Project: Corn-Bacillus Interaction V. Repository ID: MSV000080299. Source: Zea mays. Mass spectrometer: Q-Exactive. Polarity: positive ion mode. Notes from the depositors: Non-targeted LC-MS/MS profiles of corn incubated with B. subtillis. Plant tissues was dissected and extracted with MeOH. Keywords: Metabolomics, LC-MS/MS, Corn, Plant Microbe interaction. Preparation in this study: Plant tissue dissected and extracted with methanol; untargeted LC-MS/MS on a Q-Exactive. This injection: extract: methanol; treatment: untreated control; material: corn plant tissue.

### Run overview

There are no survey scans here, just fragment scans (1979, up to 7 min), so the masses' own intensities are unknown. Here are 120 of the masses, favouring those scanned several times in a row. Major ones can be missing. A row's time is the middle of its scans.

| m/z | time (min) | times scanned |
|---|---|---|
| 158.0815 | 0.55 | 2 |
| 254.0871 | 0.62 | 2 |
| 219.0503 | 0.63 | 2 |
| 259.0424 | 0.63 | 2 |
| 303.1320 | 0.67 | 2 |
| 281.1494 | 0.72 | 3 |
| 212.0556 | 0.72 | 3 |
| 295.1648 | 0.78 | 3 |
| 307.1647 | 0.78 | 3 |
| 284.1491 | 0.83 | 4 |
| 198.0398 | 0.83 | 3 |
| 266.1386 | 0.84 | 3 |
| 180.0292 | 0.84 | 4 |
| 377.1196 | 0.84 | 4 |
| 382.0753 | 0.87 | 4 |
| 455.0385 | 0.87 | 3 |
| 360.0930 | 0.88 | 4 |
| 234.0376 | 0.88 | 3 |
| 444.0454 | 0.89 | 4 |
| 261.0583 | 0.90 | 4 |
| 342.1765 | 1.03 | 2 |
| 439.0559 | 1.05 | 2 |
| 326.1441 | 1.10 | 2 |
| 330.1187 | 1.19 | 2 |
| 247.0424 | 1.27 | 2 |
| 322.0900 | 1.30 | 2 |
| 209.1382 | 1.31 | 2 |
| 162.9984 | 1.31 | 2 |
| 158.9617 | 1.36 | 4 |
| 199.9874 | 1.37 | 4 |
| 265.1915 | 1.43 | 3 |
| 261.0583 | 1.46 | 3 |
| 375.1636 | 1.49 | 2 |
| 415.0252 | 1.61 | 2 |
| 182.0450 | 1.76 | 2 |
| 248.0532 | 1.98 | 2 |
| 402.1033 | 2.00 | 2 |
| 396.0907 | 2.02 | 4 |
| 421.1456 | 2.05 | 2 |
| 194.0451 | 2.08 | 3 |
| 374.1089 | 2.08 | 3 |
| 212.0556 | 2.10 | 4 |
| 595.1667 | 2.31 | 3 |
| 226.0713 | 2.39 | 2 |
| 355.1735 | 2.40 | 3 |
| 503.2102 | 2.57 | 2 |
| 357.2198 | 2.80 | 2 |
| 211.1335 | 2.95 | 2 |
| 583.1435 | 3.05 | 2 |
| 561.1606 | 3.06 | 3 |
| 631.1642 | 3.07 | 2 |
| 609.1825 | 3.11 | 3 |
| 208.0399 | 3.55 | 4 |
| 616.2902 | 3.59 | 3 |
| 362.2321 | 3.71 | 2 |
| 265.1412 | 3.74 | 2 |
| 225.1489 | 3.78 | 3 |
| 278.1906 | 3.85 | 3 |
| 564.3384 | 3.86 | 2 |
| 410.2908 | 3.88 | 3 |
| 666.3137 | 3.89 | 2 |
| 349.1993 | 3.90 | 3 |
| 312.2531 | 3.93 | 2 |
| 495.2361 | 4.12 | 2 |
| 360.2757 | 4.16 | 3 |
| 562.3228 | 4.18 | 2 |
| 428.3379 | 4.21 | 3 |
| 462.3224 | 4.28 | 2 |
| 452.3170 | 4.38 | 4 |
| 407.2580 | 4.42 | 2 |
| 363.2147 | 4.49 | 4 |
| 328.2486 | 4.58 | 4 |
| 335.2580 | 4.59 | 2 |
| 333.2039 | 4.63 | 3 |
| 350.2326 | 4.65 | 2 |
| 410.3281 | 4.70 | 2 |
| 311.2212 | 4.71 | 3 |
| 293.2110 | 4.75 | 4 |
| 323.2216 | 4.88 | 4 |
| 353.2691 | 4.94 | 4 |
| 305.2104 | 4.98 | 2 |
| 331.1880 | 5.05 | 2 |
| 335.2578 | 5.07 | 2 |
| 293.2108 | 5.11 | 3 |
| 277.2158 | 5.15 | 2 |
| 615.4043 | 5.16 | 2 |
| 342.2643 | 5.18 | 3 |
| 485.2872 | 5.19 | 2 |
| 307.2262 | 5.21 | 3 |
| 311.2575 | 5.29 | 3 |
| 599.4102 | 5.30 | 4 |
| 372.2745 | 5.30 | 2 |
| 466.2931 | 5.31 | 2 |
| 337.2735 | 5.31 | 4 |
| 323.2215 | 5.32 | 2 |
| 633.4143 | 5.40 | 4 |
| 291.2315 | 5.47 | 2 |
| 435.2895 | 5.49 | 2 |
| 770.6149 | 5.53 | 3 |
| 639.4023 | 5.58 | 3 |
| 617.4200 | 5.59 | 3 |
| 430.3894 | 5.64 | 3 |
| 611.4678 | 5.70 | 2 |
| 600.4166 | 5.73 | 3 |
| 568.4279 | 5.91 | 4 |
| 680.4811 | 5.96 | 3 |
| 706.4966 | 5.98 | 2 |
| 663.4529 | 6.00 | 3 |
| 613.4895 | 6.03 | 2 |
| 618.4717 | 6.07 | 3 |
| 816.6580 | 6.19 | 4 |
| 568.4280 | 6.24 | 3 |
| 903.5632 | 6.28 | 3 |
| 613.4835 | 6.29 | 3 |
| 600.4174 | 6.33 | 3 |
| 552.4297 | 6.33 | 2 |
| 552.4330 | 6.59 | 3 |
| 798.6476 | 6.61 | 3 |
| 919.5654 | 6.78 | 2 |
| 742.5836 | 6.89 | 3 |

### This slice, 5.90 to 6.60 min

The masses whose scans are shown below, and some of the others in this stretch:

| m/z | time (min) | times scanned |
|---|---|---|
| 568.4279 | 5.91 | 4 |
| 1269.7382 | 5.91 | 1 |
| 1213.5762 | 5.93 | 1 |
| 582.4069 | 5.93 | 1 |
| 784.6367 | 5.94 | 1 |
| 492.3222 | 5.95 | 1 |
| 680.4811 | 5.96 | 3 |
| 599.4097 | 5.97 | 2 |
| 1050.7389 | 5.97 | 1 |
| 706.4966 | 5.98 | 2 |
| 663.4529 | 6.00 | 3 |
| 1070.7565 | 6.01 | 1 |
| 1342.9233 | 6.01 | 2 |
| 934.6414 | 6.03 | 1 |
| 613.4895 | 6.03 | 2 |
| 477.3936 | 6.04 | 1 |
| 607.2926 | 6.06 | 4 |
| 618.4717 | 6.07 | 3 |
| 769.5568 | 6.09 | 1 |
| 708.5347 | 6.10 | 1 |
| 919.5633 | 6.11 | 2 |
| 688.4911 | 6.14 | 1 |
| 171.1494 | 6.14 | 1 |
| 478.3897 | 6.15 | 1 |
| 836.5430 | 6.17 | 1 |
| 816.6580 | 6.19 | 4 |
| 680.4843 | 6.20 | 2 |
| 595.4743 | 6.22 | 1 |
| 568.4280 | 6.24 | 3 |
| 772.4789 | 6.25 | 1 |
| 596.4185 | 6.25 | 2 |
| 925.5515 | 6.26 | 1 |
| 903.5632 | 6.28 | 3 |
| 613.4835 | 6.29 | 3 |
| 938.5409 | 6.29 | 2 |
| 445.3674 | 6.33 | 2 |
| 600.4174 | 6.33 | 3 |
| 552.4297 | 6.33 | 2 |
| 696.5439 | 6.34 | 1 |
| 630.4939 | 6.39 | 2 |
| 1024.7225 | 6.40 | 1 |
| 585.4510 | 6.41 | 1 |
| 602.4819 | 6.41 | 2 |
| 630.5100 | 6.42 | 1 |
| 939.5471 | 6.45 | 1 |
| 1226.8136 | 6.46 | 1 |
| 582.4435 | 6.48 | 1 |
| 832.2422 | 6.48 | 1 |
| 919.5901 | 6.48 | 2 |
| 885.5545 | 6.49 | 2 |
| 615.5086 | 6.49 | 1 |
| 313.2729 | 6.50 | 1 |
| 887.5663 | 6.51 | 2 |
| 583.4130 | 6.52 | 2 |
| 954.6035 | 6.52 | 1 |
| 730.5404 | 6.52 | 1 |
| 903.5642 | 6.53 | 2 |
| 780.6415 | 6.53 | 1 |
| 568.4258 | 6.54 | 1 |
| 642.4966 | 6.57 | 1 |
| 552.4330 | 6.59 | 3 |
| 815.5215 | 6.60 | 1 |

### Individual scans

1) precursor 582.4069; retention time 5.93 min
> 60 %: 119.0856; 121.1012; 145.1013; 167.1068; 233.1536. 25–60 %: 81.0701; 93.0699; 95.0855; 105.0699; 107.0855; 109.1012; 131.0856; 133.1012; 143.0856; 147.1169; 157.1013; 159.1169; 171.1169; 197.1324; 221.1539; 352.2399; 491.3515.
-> Low-mass fragments fit 171.1169 C13H15+, 159.1169 C12H15+, 157.1013 C12H13+, 147.1169 C11H15+, 145.1013 C11H13+, 143.0856 C11H11+, 133.1012 C10H13+, 131.0856 C10H11+, 119.0856 C9H11+, 109.1012 C8H13+, 107.0855 C8H11+, 105.0699 C8H9+, 95.0855 C7H11+, 93.0699 C7H9+, 81.0701 C6H9+.

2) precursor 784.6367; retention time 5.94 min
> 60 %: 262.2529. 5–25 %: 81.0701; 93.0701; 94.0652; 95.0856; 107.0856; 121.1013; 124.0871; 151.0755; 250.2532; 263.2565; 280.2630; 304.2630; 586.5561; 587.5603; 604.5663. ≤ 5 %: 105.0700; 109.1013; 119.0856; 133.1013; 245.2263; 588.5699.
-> Low-mass fragments fit 107.0856 C8H11+, 95.0856 C7H11+, 94.0652 C6H8N+, 93.0701 C7H9+, 81.0701 C6H9+.

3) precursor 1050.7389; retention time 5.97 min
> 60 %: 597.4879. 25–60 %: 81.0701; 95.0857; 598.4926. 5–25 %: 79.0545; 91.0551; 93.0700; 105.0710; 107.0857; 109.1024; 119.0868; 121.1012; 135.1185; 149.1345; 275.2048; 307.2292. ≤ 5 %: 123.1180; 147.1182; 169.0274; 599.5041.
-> Low-mass fragments fit 107.0857 C8H11+, 105.0710 C8H9+, 95.0857 C7H11+, 93.0700 C7H9+, 91.0551 C7H7+, 81.0701 C6H9+, 79.0545 C6H7+.

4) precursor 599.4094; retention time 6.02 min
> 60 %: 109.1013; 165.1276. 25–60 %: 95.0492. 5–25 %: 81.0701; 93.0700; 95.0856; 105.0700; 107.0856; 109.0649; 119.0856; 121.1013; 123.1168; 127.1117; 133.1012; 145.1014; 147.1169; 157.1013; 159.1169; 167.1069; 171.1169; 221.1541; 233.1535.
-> Ion formula C40H55O4+; adduct and structure open. (p = 0.97). Likely class: Prenol lipids. A better scan would help confirm this.
Annotated peaks: 81.0701: C6H9+ | 93.0700: C7H9+ | 95.0492: C6H7O+ | 95.0856: C7H11+ | 105.0700: C8H9+ | 107.0856: C8H11+ | 109.0649: C7H9O+ | 109.1013: C8H13+ | 119.0856: C9H11+ | 123.1168: C9H15+ | 127.1117: C8H15O+ | 133.1012: C10H13+ | 145.1014: C11H13+ | 147.1169: C11H15+ | 157.1013: C12H13+ | 159.1169: C12H15+ | 165.1276: C11H17O+ | 167.1069: C10H15O2+ | 171.1169: C13H15+ | 221.1541: C14H21O2+ | 233.1535: C15H21O2+

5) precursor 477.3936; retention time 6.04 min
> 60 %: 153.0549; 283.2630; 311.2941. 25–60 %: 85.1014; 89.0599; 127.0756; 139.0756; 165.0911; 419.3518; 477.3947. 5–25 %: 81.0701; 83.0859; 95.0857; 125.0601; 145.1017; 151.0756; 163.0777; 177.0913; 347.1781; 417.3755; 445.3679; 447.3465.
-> Best ion formula, uncertain: C30H53O4+. (p = 0.63).
Possible structures for C30H52O4 [M+H]+ (probability): CCCCCCCCCCCCCCCCCCCCCCCC1=C(O)C(=O)C=C(OC)C1=O (in silico), p=0.06 | (4-hydroxy-3-methoxyphenyl)methyl docosanoate, CCCCCCCCCCCCCCCCCCCCCC(=O)OCc1ccc(O)c(OC)c1, p=0.04 | something else, p=0.90
Annotated peaks: 81.0701: C6H9+ | 83.0859: C6H11+ | 85.1014: C6H13+ | 95.0857: C7H11+ | 125.0601: C7H9O2+ | 127.0756: C7H11O2+ | 139.0756: C8H11O2+ | 145.1017: C11H13+ | 151.0756: C9H11O2+ | 153.0549: C8H9O3+ | 165.0911: C10H13O2+ | 177.0913: C11H13O2+ | 283.2630: C18H35O2+ | 311.2941: C20H39O2+ | 417.3755: C28H49O2+ (C2H4O2 lost) | 419.3518: C27H47O3+ (C3H6O lost) | 445.3679: C29H49O3+ (CH4O lost) | 447.3465: C28H47O4+ (C2H6 lost) | 477.3947: precursor

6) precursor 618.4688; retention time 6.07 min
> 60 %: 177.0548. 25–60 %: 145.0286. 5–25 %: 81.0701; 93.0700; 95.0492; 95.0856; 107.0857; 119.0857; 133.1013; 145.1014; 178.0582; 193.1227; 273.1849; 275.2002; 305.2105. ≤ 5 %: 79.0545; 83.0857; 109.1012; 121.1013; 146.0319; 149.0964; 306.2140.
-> Low-mass fragments fit 145.1014 C11H13+, 133.1013 C10H13+, 119.0857 C9H11+, 107.0857 C8H11+, 95.0856 C7H11+, 93.0700 C7H9+, 81.0701 C6H9+.

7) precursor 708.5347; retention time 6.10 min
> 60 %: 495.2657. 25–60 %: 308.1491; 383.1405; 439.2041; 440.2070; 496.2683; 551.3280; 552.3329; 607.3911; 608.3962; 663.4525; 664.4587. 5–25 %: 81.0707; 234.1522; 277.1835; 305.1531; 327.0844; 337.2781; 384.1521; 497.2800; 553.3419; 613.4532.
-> Low-mass fragments fit 81.0707 C6H9+.

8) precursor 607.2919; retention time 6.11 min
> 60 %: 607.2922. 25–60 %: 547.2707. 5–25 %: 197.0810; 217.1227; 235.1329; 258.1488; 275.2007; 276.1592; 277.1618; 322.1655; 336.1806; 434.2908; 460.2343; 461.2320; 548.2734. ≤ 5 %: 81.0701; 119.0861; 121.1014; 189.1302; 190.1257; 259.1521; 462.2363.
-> Best ion formula, uncertain: C36H39N4O5+. (p = 0.57).
Annotated peaks: 81.0701: C6H9+ | 119.0861: C9H11+ | 197.0810: C10H13O4+ | 217.1227: C14H17O2+ | 235.1329: C14H19O3+ | 258.1488: C16H20NO2+ | 275.2007: C18H27O2+ | 276.1592: C16H22NO3+ | 322.1655: C17H24NO5+ | 336.1806: C18H26NO5+ | 460.2343: C28H32N2O4+• | 547.2707: C34H35N4O3+ (C2H4O2 lost) | 607.2922: precursor

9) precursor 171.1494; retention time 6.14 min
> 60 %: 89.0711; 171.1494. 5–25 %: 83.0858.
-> Ion C9H19N2O+, likely [M+H]+ of C9H18N2O; structure open. (p = 0.87).
Possible structures for C9H18N2O [M+H]+ (probability): 3-Cyclohexyl-1,1-dimethylurea, CN(C)C(=O)NC1CCCCC1, p=0.12 | 1-Cyclohexyl-3-ethylurea, CCNC(=O)NC1CCCCC1, p=0.05 | something else, p=0.83
Annotated peaks: 83.0858: C6H11+ (C3H8N2O lost) | 89.0711: C3H9N2O+ (C6H10 lost) | 171.1494: precursor

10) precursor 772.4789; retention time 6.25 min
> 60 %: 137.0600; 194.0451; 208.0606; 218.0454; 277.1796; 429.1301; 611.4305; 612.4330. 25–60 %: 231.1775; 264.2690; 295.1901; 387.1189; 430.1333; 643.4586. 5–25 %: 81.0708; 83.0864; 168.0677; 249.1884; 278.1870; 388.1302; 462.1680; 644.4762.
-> Low-mass fragments fit 83.0864 C6H11+, 81.0708 C6H9+.

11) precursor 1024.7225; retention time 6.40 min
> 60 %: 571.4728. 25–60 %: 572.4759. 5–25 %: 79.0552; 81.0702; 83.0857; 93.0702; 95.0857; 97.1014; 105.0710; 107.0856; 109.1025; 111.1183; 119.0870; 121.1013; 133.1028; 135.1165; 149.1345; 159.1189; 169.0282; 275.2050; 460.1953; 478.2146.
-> Tentatively the lipid PI O-48:7 (C57H99O12P, [M+NH4]+). (p = 0.58).
Annotated peaks: 79.0552: C6H7+ | 81.0702: C6H9+ | 83.0857: C6H11+ | 93.0702: C7H9+ | 95.0857: C7H11+ | 97.1014: C7H13+ | 105.0710: C8H9+ | 107.0856: C8H11+ | 135.1165: C10H15+ | 571.4728: C37H63O4+

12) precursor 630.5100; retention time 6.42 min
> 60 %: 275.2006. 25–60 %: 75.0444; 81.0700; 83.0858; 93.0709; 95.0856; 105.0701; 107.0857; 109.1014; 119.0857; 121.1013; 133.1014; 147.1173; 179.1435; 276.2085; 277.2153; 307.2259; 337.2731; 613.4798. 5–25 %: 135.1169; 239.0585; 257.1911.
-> Best ion formula, uncertain: C39H68NO5+. (p = 0.77).
Annotated peaks: 75.0444: C3H7O2+ | 81.0700: C6H9+ | 83.0858: C6H11+ | 93.0709: C7H9+ | 95.0856: C7H11+ | 105.0701: C8H9+ | 107.0857: C8H11+ | 109.1014: C8H13+ | 119.0857: C9H11+ | 133.1014: C10H13+ | 135.1169: C10H15+ | 147.1173: C11H15+ | 179.1435: C12H19O+ | 257.1911: C18H25O+ | 275.2006: C18H27O2+ | 276.2085: C18H28O2+• | 277.2153: C18H29O2+ | 307.2259: C19H31O3+ | 337.2731: C21H37O3+ | 613.4798: C39H65O5+ (NH3 lost)

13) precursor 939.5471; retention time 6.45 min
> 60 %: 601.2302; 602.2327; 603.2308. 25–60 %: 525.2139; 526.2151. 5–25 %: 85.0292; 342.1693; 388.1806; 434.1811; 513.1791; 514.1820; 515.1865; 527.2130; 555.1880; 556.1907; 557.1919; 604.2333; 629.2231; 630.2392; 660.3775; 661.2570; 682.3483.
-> Low-mass fragments fit 85.0292 C4H5O2+.

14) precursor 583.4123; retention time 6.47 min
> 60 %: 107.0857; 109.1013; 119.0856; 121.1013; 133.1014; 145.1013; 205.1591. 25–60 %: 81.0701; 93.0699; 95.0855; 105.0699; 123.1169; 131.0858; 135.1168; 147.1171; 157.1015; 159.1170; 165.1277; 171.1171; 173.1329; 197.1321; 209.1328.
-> Best ion formula, uncertain: C40H55O3+. (p = 0.57).
Possible structures for C40H54O3 [M+H]+ (probability): Adonixanthin, CC(C=CC=C(C)C=CC1=C(C)CC(O)CC1(C)C)=CC=CC=C(C)C=CC=C(C)C=CC1=C(C)C(=O)C(O)CC1(C)C, p=0.11 | something else, p=0.89
Annotated peaks: 81.0701: C6H9+ | 93.0699: C7H9+ | 95.0855: C7H11+ | 105.0699: C8H9+ | 107.0857: C8H11+ | 109.1013: C8H13+ | 119.0856: C9H11+ | 123.1169: C9H15+ | 131.0858: C10H11+ | 133.1014: C10H13+ | 135.1168: C10H15+ | 145.1013: C11H13+ | 147.1171: C11H15+ | 157.1015: C12H13+ | 159.1170: C12H15+ | 165.1277: C11H17O+ | 171.1171: C13H15+ | 173.1329: C13H17+ | 197.1321: C15H17+ | 205.1591: C14H21O+ | 209.1328: C16H17+

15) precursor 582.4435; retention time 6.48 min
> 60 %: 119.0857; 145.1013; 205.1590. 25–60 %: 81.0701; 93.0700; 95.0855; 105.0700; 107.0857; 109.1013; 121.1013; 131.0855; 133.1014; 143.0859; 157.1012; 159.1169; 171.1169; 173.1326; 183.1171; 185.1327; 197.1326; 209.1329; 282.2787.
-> Low-mass fragments fit 173.1326 C13H17+, 171.1169 C13H15+, 159.1169 C12H15+, 157.1012 C12H13+, 145.1013 C11H13+, 143.0859 C11H11+, 133.1014 C10H13+, 131.0855 C10H11+, 119.0857 C9H11+, 109.1013 C8H13+, 107.0857 C8H11+, 105.0700 C8H9+, 95.0855 C7H11+, 93.0700 C7H9+, 81.0701 C6H9+. Candidate ion formulas, none certain: C37H61NO2P+, score 0.08.

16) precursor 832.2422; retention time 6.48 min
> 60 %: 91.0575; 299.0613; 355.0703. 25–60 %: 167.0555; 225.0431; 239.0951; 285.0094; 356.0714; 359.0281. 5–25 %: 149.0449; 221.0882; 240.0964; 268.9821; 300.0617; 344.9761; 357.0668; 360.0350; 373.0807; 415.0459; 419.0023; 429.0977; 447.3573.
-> Likely siloxane background ion. (p = 0.95)

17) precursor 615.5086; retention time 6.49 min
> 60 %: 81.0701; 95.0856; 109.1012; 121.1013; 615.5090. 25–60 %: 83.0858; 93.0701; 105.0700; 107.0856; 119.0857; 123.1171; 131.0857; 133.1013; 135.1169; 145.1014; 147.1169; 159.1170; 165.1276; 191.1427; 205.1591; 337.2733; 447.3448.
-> Low-mass fragments fit 159.1170 C12H15+, 147.1169 C11H15+, 145.1014 C11H13+, 135.1169 C10H15+, 133.1013 C10H13+, 131.0857 C10H11+, 123.1171 C9H15+, 119.0857 C9H11+, 109.1012 C8H13+, 107.0856 C8H11+, 105.0700 C8H9+, 95.0856 C7H11+, 93.0701 C7H9+, 83.0858 C6H11+, 81.0701 C6H9+. Candidate ion formulas, none certain: C38H67N2O4+, score 0.32.

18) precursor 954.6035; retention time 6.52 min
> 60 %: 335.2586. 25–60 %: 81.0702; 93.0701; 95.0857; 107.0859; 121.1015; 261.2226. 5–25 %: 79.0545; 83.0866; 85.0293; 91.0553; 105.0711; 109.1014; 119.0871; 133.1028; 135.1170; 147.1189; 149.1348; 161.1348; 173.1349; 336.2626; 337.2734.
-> Best ion formula, uncertain: C49H90NNaO13P+. This ion alone may not settle the call. (p = 0.77).
Annotated peaks: 79.0545: C6H7+ | 81.0702: C6H9+ | 83.0866: C6H11+ | 85.0293: C4H5O2+ | 91.0553: C7H7+ | 93.0701: C7H9+ | 95.0857: C7H11+ | 107.0859: C8H11+ | 109.1014: C8H13+ | 135.1170: C10H15+ | 261.2226: C18H29O+ | 335.2586: C21H35O3+

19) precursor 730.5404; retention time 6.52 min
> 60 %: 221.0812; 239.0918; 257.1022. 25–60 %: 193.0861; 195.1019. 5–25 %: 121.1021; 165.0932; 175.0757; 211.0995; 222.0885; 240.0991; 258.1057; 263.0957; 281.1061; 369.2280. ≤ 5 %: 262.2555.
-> Ion C40H77NO8P+, likely [M+H]+ of C40H76NO8P; structure open. (p = 0.85). Likely class: Glycerophospholipids. A better scan would help confirm this.
Annotated peaks: 175.0757: C11H11O2+ | 193.0861: C11H13O3+ | 195.1019: C11H15O3+ | 221.0812: C12H13O4+ | 222.0885: C8H17NO4P+ | 239.0918: C12H15O5+ | 240.0991: C8H19NO5P+

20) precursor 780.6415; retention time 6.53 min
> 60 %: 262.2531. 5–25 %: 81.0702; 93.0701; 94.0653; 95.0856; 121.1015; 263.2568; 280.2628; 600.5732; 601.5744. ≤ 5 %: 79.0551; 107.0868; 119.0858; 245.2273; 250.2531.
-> Low-mass fragments fit 95.0856 C7H11+, 94.0653 C6H8N+, 93.0701 C7H9+, 81.0702 C6H9+.

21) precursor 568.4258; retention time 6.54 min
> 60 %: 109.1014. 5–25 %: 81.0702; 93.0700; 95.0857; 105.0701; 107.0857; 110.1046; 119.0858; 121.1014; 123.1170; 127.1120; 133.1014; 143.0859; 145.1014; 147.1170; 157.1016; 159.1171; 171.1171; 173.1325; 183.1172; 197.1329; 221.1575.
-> Low-mass fragments fit 173.1325 C13H17+, 171.1171 C13H15+, 159.1171 C12H15+, 157.1016 C12H13+, 147.1170 C11H15+, 145.1014 C11H13+, 143.0859 C11H11+, 133.1014 C10H13+, 123.1170 C9H15+, 119.0858 C9H11+, 109.1014 C8H13+, 107.0857 C8H11+, 105.0701 C8H9+, 95.0857 C7H11+, 93.0700 C7H9+, 81.0702 C6H9+.

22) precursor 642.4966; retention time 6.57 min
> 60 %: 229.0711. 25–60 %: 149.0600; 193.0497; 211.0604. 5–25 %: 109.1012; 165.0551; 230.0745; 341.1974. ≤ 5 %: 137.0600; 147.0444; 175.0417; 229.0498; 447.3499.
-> Best ion formula, uncertain: C36H68NO8+. (p = 0.67).
Possible structures for C36H64O8 [M+NH4]+ (probability): CC(C)CCCCCCCCCCOC(=O)C1CC(C(=O)O)C(C(=O)O)CC1C(=O)OCCCCCCCCCCC(C)C, p=0.11 | something else, p=0.89
Annotated peaks: 109.1012: C8H13+ | 137.0600: C8H9O2+ | 147.0444: C9H7O2+ | 149.0600: C9H9O2+ | 165.0551: C9H9O3+ | 193.0497: C10H9O4+ | 211.0604: C10H11O5+ | 229.0498: C13H9O4+ | 229.0711: C10H13O6+ | 341.1974: C18H29O6+

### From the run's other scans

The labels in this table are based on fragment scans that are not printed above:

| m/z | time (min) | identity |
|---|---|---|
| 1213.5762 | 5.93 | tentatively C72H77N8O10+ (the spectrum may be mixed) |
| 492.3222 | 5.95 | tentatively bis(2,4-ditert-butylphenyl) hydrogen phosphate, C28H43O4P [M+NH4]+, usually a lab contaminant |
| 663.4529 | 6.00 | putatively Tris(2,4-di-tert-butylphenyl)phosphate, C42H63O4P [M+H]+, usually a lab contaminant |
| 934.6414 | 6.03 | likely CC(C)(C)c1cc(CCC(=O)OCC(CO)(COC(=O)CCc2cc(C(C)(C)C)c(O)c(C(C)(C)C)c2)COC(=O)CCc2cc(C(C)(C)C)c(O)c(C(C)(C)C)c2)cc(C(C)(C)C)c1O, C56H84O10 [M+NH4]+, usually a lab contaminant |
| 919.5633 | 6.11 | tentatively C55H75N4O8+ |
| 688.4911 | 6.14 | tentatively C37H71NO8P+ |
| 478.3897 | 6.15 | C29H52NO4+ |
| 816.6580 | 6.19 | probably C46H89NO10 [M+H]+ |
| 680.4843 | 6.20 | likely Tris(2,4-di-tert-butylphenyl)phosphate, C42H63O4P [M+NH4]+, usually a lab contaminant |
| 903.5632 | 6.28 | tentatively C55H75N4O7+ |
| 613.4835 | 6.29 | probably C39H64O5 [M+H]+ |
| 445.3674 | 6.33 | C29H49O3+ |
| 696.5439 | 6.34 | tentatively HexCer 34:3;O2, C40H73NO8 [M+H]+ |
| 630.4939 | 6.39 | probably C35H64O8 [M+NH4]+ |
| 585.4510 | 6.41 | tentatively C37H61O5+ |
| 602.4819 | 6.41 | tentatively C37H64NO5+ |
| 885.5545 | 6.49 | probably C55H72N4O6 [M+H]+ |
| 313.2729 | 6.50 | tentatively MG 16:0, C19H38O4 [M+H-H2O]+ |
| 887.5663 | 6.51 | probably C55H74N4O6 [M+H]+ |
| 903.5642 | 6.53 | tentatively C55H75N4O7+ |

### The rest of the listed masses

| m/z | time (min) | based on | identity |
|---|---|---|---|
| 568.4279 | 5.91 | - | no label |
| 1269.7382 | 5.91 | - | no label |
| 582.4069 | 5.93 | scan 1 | no label |
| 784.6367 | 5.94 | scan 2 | no label |
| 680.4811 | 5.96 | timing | probably [M+NH4]+ of the molecule that gives 663.4529 (putatively Tris(2,4-di-tert-butylphenyl)phosphate), usually a lab contaminant |
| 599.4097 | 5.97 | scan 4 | probably C40H55O4+ |
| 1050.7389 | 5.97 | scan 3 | no label |
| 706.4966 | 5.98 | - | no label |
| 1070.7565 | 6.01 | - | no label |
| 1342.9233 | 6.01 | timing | probably [2M+NH4]+ of the molecule that gives 663.4529 (putatively Tris(2,4-di-tert-butylphenyl)phosphate), usually a lab contaminant |
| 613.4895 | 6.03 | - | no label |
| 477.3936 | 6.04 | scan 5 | tentatively C30H53O4+ |
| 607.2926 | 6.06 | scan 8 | tentatively C36H39N4O5+ |
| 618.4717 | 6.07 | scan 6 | no label |
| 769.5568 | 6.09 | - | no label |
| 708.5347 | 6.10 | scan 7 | no label |
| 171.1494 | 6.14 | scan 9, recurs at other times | probably C9H18N2O [M+H]+ (perhaps background, or a peak's tail) |
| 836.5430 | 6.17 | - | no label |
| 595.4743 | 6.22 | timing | probably [M+H-H2O]+ of the molecule that gives 613.4835 (C39H64O5) |
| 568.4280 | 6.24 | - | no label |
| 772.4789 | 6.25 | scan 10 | no label |
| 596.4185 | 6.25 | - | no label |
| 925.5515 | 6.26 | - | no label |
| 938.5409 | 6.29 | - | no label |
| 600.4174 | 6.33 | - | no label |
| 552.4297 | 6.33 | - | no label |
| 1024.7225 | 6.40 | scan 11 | tentatively PI O-48:7, C57H99O12P [M+NH4]+ |
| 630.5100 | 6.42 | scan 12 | tentatively C39H68NO5+ |
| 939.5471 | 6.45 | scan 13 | no label |
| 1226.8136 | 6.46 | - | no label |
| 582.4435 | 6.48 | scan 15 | no label |
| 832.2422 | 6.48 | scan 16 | probably a siloxane background ion |
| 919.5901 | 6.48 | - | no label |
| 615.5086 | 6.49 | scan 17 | no label |
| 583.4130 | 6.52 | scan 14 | tentatively C40H55O3+ |
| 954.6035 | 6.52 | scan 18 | tentatively C49H90NNaO13P+ |
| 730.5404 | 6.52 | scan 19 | probably C40H76NO8P [M+H]+ |
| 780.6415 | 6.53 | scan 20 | no label |
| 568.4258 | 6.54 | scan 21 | no label |
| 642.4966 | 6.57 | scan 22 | tentatively C36H68NO8+ |
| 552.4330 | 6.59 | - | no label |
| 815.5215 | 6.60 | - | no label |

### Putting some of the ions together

- At 6.00 min, 3 masses probably come from one molecule, putatively Tris(2,4-di-tert-butylphenyl)phosphate (C42H63O4P), usually a lab contaminant: 663.4529 [M+H]+, 680.4811 [M+NH4]+ and 1342.9233 [2M+NH4]+.
- At 6.29 min, 2 masses probably come from one molecule, C39H64O5: 613.4835 [M+H]+ and 595.4743 [M+H-H2O]+.